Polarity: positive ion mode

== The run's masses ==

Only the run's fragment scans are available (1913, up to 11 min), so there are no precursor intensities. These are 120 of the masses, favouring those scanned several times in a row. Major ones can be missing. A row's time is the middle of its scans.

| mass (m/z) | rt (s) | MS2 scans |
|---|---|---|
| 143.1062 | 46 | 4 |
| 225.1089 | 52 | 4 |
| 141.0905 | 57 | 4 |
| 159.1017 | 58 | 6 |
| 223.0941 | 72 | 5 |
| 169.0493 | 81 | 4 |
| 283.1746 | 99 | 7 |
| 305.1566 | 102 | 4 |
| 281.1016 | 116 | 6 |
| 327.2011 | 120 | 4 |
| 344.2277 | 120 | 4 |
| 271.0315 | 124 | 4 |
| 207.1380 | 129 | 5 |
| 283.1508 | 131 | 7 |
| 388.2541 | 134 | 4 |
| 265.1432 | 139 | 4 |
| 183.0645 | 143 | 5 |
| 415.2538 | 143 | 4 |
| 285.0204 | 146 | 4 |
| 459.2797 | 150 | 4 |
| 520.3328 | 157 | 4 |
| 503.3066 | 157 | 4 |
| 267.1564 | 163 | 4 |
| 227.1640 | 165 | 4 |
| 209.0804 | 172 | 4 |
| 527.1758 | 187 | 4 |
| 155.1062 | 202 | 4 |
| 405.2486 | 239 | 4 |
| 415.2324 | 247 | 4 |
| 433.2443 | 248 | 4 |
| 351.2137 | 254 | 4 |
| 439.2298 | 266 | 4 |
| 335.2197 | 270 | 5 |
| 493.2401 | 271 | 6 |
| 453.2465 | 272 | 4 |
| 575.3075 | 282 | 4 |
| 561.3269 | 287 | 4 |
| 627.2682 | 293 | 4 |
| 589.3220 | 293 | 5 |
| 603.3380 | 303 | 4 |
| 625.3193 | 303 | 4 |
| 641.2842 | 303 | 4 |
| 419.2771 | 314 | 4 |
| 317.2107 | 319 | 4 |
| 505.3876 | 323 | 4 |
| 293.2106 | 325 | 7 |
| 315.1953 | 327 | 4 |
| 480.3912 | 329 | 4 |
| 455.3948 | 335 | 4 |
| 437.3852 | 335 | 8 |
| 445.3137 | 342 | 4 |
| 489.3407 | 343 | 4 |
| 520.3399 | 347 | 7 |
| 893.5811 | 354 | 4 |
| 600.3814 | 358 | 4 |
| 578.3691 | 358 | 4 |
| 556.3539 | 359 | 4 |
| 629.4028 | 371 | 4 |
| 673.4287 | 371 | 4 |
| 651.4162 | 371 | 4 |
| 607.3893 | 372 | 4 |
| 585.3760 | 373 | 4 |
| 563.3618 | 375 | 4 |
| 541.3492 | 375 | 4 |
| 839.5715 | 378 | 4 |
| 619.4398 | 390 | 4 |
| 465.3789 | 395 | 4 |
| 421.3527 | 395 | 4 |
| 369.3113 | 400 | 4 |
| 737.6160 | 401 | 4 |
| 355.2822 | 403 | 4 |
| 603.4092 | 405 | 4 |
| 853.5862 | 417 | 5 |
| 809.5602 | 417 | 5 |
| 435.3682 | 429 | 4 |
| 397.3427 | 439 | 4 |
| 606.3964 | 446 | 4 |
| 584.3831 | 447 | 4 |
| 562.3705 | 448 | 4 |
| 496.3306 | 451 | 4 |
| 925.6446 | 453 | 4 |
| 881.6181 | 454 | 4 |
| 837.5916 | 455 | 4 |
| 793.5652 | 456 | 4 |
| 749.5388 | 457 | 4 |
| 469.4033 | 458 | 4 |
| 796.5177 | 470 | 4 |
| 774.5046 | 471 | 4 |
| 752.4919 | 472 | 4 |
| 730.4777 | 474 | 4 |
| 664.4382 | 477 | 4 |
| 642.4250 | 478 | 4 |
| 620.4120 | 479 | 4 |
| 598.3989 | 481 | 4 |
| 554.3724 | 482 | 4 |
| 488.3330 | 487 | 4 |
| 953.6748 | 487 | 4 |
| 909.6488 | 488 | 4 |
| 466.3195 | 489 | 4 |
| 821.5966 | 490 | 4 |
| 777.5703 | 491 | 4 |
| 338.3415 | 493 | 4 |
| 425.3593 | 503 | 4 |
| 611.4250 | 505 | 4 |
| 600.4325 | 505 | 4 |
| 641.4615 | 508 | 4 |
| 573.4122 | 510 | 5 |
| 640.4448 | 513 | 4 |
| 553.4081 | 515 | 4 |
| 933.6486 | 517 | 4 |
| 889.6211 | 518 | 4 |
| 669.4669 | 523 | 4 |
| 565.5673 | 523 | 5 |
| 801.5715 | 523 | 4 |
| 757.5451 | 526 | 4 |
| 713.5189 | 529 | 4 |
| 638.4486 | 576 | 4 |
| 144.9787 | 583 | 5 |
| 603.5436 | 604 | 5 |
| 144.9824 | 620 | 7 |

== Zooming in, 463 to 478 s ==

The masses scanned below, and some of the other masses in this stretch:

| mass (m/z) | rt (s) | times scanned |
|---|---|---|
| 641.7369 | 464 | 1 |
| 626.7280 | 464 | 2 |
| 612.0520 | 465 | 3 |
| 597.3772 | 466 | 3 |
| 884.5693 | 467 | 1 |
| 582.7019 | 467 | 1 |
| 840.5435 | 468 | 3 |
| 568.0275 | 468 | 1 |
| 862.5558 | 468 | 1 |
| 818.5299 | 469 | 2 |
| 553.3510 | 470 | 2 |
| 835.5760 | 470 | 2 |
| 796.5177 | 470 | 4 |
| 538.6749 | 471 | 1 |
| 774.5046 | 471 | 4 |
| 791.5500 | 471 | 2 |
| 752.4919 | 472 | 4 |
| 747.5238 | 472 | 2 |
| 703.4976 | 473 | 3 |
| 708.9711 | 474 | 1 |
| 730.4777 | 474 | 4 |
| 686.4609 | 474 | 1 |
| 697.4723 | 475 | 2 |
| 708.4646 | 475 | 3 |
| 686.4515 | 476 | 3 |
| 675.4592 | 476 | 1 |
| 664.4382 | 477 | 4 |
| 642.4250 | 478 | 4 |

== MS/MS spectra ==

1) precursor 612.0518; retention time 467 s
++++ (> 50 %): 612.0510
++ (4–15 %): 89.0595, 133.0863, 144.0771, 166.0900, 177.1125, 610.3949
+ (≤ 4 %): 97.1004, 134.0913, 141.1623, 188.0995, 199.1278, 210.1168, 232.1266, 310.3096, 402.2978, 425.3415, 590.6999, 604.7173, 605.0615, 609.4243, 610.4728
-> Low-mass fragments fit 133.0863 C6H13O3+, 97.1004 C7H13+, 89.0595 C4H9O2+.

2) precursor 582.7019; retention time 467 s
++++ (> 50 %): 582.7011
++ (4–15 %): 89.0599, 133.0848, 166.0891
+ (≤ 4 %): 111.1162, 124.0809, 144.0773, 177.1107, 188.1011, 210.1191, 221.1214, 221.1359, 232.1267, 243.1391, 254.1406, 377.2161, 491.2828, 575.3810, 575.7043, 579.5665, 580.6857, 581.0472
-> Low-mass fragments fit 111.1162 C8H15+, 89.0599 C4H9O2+.

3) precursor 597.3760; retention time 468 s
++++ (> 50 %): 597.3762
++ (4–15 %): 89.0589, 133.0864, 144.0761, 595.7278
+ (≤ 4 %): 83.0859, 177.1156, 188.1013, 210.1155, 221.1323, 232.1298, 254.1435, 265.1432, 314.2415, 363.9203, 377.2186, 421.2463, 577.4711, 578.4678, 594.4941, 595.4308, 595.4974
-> Low-mass fragments fit 144.0761 C5H10N3O2+, 133.0864 C6H13O3+, 89.0589 C4H9O2+, 83.0859 C6H11+.

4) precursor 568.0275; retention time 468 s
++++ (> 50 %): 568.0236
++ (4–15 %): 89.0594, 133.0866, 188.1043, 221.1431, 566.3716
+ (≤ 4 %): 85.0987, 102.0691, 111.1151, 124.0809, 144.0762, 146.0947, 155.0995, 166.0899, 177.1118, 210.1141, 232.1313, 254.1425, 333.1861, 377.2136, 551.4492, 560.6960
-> Low-mass fragments fit 144.0762 C5H10N3O2+, 89.0594 C4H9O2+.

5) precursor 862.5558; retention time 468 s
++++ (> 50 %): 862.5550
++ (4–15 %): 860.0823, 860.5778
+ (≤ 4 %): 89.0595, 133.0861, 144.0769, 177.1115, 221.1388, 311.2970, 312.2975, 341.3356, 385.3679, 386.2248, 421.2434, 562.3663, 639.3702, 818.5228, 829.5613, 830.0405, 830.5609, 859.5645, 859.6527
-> Low-mass fragments fit 133.0861 C6H13O3+, 89.0595 C4H9O2+.

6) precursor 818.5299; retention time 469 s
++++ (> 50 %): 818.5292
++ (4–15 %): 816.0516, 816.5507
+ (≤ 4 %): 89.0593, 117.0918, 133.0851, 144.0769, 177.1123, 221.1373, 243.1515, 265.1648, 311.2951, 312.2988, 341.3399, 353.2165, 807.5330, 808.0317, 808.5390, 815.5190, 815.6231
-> Ion formula probably C46H77NO9P+. This scan alone may not settle the call.

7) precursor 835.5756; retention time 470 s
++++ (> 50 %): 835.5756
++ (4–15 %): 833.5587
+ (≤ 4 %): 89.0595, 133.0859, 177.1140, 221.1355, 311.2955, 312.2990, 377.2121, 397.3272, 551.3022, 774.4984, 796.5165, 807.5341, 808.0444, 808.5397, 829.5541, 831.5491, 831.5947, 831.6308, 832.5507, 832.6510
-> Ion formula probably C42H84NaO14+. Another ion of the same compound would help confirm this.

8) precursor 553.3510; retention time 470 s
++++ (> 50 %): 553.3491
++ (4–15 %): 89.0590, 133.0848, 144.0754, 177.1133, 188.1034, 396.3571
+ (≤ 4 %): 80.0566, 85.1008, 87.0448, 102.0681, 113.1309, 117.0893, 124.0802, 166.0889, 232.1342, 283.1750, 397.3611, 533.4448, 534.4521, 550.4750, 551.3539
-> Ion formula probably C32H50NaO6+. This scan alone may not settle the call.

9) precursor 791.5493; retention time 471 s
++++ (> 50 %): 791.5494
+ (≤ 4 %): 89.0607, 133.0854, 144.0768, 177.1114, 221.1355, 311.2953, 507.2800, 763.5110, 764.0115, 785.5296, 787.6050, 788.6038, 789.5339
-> Composition C40H80NaO13+; not identified further. Another ion of the same compound would help confirm this.

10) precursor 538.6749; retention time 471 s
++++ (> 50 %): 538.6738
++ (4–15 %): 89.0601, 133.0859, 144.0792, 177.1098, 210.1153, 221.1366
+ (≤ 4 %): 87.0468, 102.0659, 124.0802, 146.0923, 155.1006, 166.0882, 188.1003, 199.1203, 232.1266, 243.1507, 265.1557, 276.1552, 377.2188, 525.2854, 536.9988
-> Low-mass fragments fit 146.0923 C5H12N3O2+, 133.0859 C6H13O3+, 102.0659 C3H8N3O+, 89.0601 C4H9O2+.

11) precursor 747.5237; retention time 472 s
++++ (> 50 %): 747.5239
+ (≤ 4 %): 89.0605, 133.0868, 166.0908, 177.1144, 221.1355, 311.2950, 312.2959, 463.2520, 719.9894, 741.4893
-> Ion formula probably C38H76NaO12+. This scan alone may not settle the call.

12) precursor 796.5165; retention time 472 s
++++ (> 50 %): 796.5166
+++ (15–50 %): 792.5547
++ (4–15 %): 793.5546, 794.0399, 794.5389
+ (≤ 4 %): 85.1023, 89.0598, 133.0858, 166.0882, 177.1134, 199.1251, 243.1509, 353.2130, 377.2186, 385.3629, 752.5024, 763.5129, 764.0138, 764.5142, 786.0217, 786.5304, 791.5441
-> Low-mass fragments fit 133.0858 C6H13O3+, 89.0598 C4H9O2+.

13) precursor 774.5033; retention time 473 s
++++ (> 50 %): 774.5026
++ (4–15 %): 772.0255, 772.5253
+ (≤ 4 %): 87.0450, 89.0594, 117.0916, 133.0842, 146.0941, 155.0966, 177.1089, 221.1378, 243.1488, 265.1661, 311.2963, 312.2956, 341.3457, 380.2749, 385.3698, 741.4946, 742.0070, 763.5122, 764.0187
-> Low-mass fragments fit 117.0916 C6H13O2+, 89.0594 C4H9O2+.

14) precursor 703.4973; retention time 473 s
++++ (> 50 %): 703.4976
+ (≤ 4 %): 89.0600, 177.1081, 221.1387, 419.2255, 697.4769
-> C36H72NaO11+; most likely C36H72O11 as [M+Na]+. No structure assigned. Confidence 0.80. Likely class: Fatty Acyls. This scan alone may not settle the call.
Peaks:
89.0600: C4H9O2+
221.1387: C10H21O5+
419.2255: C18H36NaO9+
703.4976: C36H72NaO11+ (precursor)
Structure candidates for C36H72O11 [M+Na]+, most likely first:
CCCCCCCCCCCCCCCCCC(=O)OCCOCCOCCOCCOCCOCCOCCOCCOCCO (0.35)
something else (0.65)

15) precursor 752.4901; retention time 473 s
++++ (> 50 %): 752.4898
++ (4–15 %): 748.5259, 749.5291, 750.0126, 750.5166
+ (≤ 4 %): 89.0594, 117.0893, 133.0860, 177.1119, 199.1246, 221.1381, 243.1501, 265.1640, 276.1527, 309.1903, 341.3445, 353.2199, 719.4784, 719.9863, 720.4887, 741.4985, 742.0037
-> Low-mass fragments fit 133.0860 C6H13O3+, 89.0594 C4H9O2+.

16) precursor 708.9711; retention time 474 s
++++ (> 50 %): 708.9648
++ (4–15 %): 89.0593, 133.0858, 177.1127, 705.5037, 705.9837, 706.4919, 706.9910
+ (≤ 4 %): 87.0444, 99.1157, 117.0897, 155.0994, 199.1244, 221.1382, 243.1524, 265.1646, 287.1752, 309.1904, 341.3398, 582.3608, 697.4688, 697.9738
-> Low-mass fragments fit 133.0858 C6H13O3+, 89.0593 C4H9O2+, 87.0444 C4H7O2+.

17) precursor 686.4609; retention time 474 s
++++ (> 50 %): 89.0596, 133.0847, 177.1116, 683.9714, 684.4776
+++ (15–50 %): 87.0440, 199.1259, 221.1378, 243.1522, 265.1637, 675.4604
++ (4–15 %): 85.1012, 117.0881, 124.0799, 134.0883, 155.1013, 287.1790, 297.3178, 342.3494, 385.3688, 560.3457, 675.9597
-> Low-mass fragments fit 89.0596 C4H9O2+, 87.0440 C4H7O2+, 85.1012 C6H13+.

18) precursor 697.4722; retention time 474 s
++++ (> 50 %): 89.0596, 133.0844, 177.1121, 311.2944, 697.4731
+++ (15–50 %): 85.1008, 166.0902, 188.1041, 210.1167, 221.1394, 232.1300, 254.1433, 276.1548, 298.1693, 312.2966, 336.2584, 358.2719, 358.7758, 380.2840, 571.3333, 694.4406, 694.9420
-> Low-mass fragments fit 89.0596 C4H9O2+, 85.1008 C6H13+.

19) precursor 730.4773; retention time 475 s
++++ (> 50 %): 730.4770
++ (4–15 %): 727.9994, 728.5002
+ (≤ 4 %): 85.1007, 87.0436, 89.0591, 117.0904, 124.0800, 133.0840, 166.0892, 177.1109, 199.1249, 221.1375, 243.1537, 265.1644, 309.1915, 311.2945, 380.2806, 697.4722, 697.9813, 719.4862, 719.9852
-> Low-mass fragments fit 89.0591 C4H9O2+, 87.0436 C4H7O2+, 85.1007 C6H13+.

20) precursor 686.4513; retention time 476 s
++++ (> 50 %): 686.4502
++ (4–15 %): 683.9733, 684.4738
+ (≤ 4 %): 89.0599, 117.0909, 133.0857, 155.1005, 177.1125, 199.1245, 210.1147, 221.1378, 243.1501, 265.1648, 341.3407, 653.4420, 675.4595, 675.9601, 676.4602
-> Low-mass fragments fit 133.0857 C6H13O3+, 89.0599 C4H9O2+.

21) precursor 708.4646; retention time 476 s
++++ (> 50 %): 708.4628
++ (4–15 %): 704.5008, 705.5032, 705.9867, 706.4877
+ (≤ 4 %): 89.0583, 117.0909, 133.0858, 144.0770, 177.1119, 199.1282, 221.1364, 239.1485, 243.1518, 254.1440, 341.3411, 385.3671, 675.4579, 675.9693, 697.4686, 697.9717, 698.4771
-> Low-mass fragments fit 133.0858 C6H13O3+, 117.0909 C6H13O2+.

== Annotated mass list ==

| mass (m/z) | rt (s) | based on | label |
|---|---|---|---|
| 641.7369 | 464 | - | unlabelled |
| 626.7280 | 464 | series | likely an ethoxylated polymer, one of a series with steps of C2H4O |
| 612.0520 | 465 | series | likely an ethoxylated polymer, one of a series with steps of C2H4O |
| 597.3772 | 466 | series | likely an ethoxylated polymer, one of a series with steps of C2H4O |
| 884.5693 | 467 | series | likely an ethoxylated polymer, one of a series with steps of C2H4O |
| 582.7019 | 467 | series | likely an ethoxylated polymer, one of a series with steps of C2H4O |
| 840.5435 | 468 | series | likely an ethoxylated polymer, one of a series with steps of C2H4O |
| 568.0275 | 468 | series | likely an ethoxylated polymer, one of a series with steps of C2H4O |
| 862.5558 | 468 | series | likely an ethoxylated polymer, one of a series with steps of C2H4O |
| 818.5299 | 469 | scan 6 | tentatively C46H77NO9P+, in a PEG-type series, so probably a contaminant |
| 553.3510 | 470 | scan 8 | tentatively C32H50NaO6+, in a PEG-type series, so probably a contaminant |
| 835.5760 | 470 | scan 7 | tentatively C42H84NaO14+ |
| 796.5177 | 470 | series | likely an ethoxylated polymer, one of a series with steps of C2H4O |
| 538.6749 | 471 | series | likely an ethoxylated polymer, one of a series with steps of C2H4O |
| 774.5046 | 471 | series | likely an ethoxylated polymer, one of a series with steps of C2H4O |
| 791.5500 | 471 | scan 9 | probably C40H80NaO13+ |
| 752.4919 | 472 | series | likely an ethoxylated polymer, one of a series with steps of C2H4O |
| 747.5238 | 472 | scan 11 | tentatively C38H76NaO12+ |
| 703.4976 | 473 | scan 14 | probably C36H72O11 [M+Na]+ |
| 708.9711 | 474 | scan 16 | unlabelled |
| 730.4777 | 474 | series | likely an ethoxylated polymer, one of a series with steps of C2H4O |
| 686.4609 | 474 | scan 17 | unlabelled |
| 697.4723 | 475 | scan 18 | unlabelled |
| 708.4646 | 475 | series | likely an ethoxylated polymer, one of a series with steps of C2H4O |
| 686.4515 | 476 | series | likely an ethoxylated polymer, one of a series with steps of C2H4O |
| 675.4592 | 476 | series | likely an ethoxylated polymer, one of a series with steps of C2H4O |
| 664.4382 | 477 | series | likely an ethoxylated polymer, one of a series with steps of C2H4O |
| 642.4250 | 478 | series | likely an ethoxylated polymer, one of a series with steps of C2H4O |